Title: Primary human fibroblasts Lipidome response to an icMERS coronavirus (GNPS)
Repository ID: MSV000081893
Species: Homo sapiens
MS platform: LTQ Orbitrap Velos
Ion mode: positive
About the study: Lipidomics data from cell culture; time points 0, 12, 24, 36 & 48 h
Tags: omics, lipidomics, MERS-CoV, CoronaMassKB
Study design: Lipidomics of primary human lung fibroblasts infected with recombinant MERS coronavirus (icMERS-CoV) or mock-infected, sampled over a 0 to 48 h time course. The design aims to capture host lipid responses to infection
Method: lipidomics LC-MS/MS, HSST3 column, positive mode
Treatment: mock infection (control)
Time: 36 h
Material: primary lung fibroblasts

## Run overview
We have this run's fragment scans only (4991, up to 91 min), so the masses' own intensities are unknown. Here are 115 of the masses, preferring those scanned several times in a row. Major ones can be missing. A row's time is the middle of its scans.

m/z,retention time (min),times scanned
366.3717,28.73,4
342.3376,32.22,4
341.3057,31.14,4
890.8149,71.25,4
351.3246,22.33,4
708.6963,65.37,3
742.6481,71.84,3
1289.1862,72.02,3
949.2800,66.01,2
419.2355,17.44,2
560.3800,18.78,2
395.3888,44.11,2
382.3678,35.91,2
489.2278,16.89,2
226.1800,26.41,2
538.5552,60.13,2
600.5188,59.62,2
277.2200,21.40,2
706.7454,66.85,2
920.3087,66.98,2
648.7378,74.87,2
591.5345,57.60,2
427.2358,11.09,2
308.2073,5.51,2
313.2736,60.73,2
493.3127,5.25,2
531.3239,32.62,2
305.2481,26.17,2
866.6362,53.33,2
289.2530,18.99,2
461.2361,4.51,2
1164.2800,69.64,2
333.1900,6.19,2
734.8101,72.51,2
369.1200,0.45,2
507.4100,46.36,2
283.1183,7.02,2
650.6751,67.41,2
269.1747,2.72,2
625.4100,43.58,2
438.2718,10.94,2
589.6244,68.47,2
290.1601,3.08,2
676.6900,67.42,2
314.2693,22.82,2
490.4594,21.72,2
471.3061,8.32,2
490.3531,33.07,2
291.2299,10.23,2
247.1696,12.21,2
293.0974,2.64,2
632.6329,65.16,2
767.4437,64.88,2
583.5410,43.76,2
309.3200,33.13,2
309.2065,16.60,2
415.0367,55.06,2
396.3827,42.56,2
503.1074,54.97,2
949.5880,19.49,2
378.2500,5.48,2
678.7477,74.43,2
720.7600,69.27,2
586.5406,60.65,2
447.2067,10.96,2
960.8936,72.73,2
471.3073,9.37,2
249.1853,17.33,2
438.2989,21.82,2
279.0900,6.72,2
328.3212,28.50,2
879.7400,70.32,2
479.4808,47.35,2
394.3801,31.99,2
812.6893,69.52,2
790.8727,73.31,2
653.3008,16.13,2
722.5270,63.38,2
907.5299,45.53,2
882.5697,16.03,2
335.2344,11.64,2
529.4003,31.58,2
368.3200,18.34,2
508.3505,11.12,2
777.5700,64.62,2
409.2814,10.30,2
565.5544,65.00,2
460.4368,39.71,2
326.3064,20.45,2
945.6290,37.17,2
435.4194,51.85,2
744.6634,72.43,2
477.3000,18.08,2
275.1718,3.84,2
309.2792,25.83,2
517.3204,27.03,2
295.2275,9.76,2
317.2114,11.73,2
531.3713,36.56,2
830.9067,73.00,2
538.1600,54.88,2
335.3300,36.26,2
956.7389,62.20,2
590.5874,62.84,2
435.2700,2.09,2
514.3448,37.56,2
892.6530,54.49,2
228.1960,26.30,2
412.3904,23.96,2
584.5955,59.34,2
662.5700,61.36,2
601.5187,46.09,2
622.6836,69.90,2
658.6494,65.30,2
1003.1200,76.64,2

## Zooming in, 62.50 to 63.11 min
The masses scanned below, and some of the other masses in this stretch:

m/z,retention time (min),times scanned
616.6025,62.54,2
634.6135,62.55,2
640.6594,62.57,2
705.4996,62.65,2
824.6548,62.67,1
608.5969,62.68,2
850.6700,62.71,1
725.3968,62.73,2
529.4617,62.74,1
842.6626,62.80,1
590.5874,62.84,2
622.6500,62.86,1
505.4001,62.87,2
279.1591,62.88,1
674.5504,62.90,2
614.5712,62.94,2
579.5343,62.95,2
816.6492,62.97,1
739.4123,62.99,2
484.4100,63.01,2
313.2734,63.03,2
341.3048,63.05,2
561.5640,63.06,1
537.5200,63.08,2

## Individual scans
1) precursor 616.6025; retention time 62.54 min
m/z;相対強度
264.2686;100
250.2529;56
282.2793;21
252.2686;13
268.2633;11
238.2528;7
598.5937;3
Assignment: Ion formula C41H78NO2+; adduct and structure open. (p = 0.99). Class: Sphingolipids.
Peak formulas, by exact mass:
  238.2528: C16H32N+
  250.2529: C17H32N+
  252.2686: C17H34N+
  264.2686: C18H34N+
  268.2633: C17H34NO+
  282.2793: C18H36NO+

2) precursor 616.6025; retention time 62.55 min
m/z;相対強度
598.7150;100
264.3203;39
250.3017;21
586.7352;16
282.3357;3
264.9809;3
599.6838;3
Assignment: Ion formula C41H78NO2+; adduct and structure open. A better scan would help confirm this. Much of the strong signal is not assigned to this ion.

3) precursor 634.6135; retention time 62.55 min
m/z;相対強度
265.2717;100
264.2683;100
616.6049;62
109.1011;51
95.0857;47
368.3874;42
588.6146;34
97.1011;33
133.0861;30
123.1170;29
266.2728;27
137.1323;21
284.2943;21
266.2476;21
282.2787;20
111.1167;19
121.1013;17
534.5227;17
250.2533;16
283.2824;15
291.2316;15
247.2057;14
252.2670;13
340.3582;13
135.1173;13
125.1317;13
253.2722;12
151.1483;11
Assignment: Cer 18:1;O2/23:1, C41H79NO3, [M+H]+; ceramide by its class-specific fragments.
Peak formulas, by exact mass:
  95.0857: C7H11+
  97.1011: C7H13+
  109.1011: C8H13+
  111.1167: C8H15+
  121.1013: C9H13+
  123.1170: C9H15+
  125.1317: C9H17+
  135.1173: C10H15+
  137.1323: C10H17+
  151.1483: C11H19+
  247.2057: C17H27O+
  250.2533: C17H32N+
  252.2670: C17H34N+
  264.2683: C18H34N+
  266.2476: C17H32NO+
  282.2787: C18H36NO+
  284.2943: C18H38NO+
  291.2316: C19H31O2+
  340.3582: C22H46NO+
  368.3874: C24H50NO+
  534.5227: C35H68NO2+
  616.6049: C41H78NO2+ loss of H2O

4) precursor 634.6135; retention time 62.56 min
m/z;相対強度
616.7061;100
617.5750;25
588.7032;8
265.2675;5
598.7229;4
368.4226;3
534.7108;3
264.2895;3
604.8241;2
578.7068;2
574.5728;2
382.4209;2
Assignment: Ion formula C41H80NO3+; adduct and structure open. A better scan would help confirm this.

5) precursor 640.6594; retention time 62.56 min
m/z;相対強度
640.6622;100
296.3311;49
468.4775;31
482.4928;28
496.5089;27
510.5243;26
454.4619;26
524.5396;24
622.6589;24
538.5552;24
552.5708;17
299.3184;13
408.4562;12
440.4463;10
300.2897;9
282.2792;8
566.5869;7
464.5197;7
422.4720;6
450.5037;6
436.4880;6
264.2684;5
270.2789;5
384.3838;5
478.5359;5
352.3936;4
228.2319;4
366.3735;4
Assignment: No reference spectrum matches. Tentative formulas, best first: C41H86NO3+, score 0.36.

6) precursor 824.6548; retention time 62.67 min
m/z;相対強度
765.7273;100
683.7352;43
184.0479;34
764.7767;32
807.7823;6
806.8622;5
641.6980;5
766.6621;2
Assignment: Tentative composition C48H91NO7P+. A better scan would help confirm this. Much of the strong signal is not assigned to this ion.

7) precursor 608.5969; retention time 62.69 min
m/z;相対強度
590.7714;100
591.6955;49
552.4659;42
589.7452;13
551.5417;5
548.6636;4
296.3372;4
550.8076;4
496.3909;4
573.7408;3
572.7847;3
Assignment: Ion formula C39H78NO3+; adduct and structure open. A better scan would help confirm this.

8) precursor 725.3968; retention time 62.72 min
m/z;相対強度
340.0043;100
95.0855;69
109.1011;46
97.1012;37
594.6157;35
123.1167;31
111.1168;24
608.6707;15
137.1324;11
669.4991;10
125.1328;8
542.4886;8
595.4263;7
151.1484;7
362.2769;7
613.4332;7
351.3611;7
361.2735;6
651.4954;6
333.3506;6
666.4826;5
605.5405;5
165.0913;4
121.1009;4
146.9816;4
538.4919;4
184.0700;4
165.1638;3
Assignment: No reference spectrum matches. No formula scored well. Small ions: 151.1484 C11H19+, 137.1324 C10H17+, 125.1328 C9H17+, 123.1167 C9H15+, 111.1168 C8H15+, 109.1011 C8H13+, 97.1012 C7H13+, 95.0855 C7H11+.

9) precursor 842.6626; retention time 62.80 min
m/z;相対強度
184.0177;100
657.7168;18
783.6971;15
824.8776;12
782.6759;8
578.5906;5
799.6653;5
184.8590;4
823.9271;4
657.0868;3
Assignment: Ion formula C48H93NO8P+; adduct and structure open. A better scan would help confirm this. Much of the strong signal is not assigned to this ion.

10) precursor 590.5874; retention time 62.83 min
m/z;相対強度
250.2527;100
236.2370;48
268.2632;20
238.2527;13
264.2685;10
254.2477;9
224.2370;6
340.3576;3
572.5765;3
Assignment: Ion formula C39H76NO2+; adduct and structure open. (p = 0.99).
Peak formulas, by exact mass:
  224.2370: C15H30N+
  236.2370: C16H30N+
  238.2527: C16H32N+
  250.2527: C17H32N+
  254.2477: C16H32NO+
  264.2685: C18H34N+
  268.2632: C17H34NO+

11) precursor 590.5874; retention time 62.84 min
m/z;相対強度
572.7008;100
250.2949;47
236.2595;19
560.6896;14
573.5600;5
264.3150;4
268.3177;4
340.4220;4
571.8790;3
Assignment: Ion formula C39H76NO2+; adduct and structure open. A better scan would help confirm this. Much of the strong signal is not assigned to this ion.

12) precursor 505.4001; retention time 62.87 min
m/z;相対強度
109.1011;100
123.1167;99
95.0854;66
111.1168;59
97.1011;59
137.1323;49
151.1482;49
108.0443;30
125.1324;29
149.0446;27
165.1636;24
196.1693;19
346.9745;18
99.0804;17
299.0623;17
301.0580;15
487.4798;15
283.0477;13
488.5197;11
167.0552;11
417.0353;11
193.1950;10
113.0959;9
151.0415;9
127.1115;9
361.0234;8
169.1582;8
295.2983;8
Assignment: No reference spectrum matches. Tentative formulas, best first: C30H53N2O4+, score 0.28. Small ions: 165.1636 C12H21+, 151.1482 C11H19+, 137.1323 C10H17+, 125.1324 C9H17+, 123.1167 C9H15+, 111.1168 C8H15+, 109.1011 C8H13+, 97.1011 C7H13+, 95.0854 C7H11+.

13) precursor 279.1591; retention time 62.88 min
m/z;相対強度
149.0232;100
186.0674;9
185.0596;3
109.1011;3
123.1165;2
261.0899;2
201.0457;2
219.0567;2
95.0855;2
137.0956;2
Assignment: Tentatively Dibutyl phthalate, CCCCOC(=O)c1ccccc1C(=O)OCCCC or a related isomer (C16H22O4, [M+H]+). (p = 0.50).
Peak formulas, by exact mass:
  149.0232: C8H5O3+

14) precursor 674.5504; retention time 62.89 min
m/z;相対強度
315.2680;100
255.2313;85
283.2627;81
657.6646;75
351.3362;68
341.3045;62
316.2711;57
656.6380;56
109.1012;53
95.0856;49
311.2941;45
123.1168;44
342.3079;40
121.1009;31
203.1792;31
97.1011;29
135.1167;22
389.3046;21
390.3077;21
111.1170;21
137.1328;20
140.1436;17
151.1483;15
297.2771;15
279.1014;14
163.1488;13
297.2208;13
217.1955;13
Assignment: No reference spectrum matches. No formula scored well. Small ions: 163.1488 C12H19+, 151.1483 C11H19+, 140.1436 C9H18N+, 137.1328 C10H17+, 135.1167 C10H15+, 123.1168 C9H15+, 121.1009 C9H13+, 111.1170 C8H15+, 109.1012 C8H13+, 97.1011 C7H13+, 95.0856 C7H11+.

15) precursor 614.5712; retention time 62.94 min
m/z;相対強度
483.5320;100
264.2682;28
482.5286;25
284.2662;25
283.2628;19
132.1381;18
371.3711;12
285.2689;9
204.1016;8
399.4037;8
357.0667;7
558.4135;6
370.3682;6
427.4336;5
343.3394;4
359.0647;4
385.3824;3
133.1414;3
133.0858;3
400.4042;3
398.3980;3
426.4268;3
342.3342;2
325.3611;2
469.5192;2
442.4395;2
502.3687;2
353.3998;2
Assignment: Tentative composition C37H76NO5+. A better scan would help confirm this.

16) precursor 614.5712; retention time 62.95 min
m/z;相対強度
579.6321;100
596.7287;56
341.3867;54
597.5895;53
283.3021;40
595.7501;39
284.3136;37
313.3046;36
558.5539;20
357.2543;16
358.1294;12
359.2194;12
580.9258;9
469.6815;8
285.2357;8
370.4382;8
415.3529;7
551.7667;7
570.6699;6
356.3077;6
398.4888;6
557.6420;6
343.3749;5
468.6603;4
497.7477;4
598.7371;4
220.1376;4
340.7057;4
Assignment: Tentative composition C37H76NO5+. A better scan would help confirm this.

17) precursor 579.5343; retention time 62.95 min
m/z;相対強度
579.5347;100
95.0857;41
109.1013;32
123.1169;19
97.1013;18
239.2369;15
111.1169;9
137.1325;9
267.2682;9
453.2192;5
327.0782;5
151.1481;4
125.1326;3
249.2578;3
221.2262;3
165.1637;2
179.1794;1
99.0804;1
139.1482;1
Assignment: Tentative composition C37H71O4+.
Peak formulas, by exact mass:
  95.0857: C7H11+
  97.1013: C7H13+
  109.1013: C8H13+
  111.1169: C8H15+
  123.1169: C9H15+
  125.1326: C9H17+
  137.1325: C10H17+
  151.1481: C11H19+
  165.1637: C12H21+
  221.2262: C16H29+
  239.2369: C16H31O+
  249.2578: C18H33+
  267.2682: C18H35O+
  579.5347: C37H71O4+ precursor

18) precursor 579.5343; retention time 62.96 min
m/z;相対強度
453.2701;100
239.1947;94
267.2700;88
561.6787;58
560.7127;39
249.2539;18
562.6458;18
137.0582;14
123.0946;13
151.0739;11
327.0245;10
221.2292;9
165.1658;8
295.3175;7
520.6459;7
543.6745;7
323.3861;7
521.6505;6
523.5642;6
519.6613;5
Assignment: Ion formula C37H71O4+; adduct and structure open. A better scan would help confirm this.

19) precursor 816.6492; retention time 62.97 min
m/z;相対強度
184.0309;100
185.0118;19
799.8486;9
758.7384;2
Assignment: A weak lead: PC 38:1, C46H90NO8P, [M+H]+. A better scan would help confirm this. (p = 0.65)

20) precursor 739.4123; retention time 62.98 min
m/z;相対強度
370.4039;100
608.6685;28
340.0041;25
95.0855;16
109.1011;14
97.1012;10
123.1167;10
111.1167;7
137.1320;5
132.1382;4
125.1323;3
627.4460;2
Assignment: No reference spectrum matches. No formula scored well. Small ions: 137.1320 C10H17+, 123.1167 C9H15+, 111.1167 C8H15+, 109.1011 C8H13+, 97.1012 C7H13+, 95.0855 C7H11+.

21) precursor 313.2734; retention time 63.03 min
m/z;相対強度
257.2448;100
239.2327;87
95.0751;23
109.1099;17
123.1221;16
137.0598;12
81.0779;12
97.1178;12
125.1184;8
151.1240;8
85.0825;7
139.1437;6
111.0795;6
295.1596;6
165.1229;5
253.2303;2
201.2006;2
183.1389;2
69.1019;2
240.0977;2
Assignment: Tentative composition C19H37O3+.

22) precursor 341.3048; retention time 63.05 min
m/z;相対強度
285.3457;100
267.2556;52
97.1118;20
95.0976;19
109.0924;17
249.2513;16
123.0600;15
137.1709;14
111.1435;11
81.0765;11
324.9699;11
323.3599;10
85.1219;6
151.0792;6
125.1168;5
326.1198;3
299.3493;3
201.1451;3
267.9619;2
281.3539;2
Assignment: Tentative composition C21H41O3+. A better scan would help confirm this.

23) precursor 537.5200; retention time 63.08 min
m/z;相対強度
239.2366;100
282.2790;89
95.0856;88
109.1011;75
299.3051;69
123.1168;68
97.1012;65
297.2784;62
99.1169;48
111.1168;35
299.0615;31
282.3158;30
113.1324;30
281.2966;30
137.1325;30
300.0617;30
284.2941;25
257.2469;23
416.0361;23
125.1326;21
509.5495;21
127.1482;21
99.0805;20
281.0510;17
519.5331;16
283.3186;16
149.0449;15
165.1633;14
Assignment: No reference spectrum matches. No formula scored well. Small ions: 165.1633 C12H21+, 137.1325 C10H17+, 127.1482 C9H19+, 125.1326 C9H17+, 123.1168 C9H15+, 113.1324 C8H17+, 111.1168 C8H15+, 109.1011 C8H13+, 99.1169 C7H15+, 97.1012 C7H13+, 95.0856 C7H11+.

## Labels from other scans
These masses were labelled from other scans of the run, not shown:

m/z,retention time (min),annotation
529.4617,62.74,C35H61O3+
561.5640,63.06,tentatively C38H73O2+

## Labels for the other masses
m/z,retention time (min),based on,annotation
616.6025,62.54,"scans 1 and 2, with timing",probably [M+H-H2O]+ of the molecule that gives 634.6135 (Cer 18:1;O2/23:1)
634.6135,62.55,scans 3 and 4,"Cer 18:1;O2/23:1, C41H79NO3 [M+H]+"
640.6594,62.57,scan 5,unknown
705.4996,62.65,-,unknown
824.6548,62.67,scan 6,tentatively C48H91NO7P+ (the spectrum may be mixed)
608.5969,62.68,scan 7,probably C39H78NO3+
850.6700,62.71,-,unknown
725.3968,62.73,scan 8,unknown
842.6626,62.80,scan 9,probably C48H93NO8P+ (the spectrum may be mixed)
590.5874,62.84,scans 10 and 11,C39H76NO2+
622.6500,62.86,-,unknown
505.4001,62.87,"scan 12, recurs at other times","unknown (perhaps background, or a peak's tail)"
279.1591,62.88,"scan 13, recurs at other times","tentatively Dibutyl phthalate or an isomer, C16H22O4 [M+H]+, usually a lab contaminant (perhaps background, or a peak's tail)"
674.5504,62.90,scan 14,unknown
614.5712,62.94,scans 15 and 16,tentatively C37H76NO5+
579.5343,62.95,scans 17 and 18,tentatively C37H71O4+
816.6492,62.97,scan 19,"tentatively PC 38:1, C46H90NO8P [M+H]+"
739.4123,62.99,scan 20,unknown
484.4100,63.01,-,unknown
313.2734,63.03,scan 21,tentatively C19H37O3+
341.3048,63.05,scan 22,tentatively C21H41O3+
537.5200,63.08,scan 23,unknown

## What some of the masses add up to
- At 62.55 min, 2 masses probably come from one molecule, Cer 18:1;O2/23:1 (C41H79NO3): 634.6135 [M+H]+ and 616.6025 [M+H-H2O]+.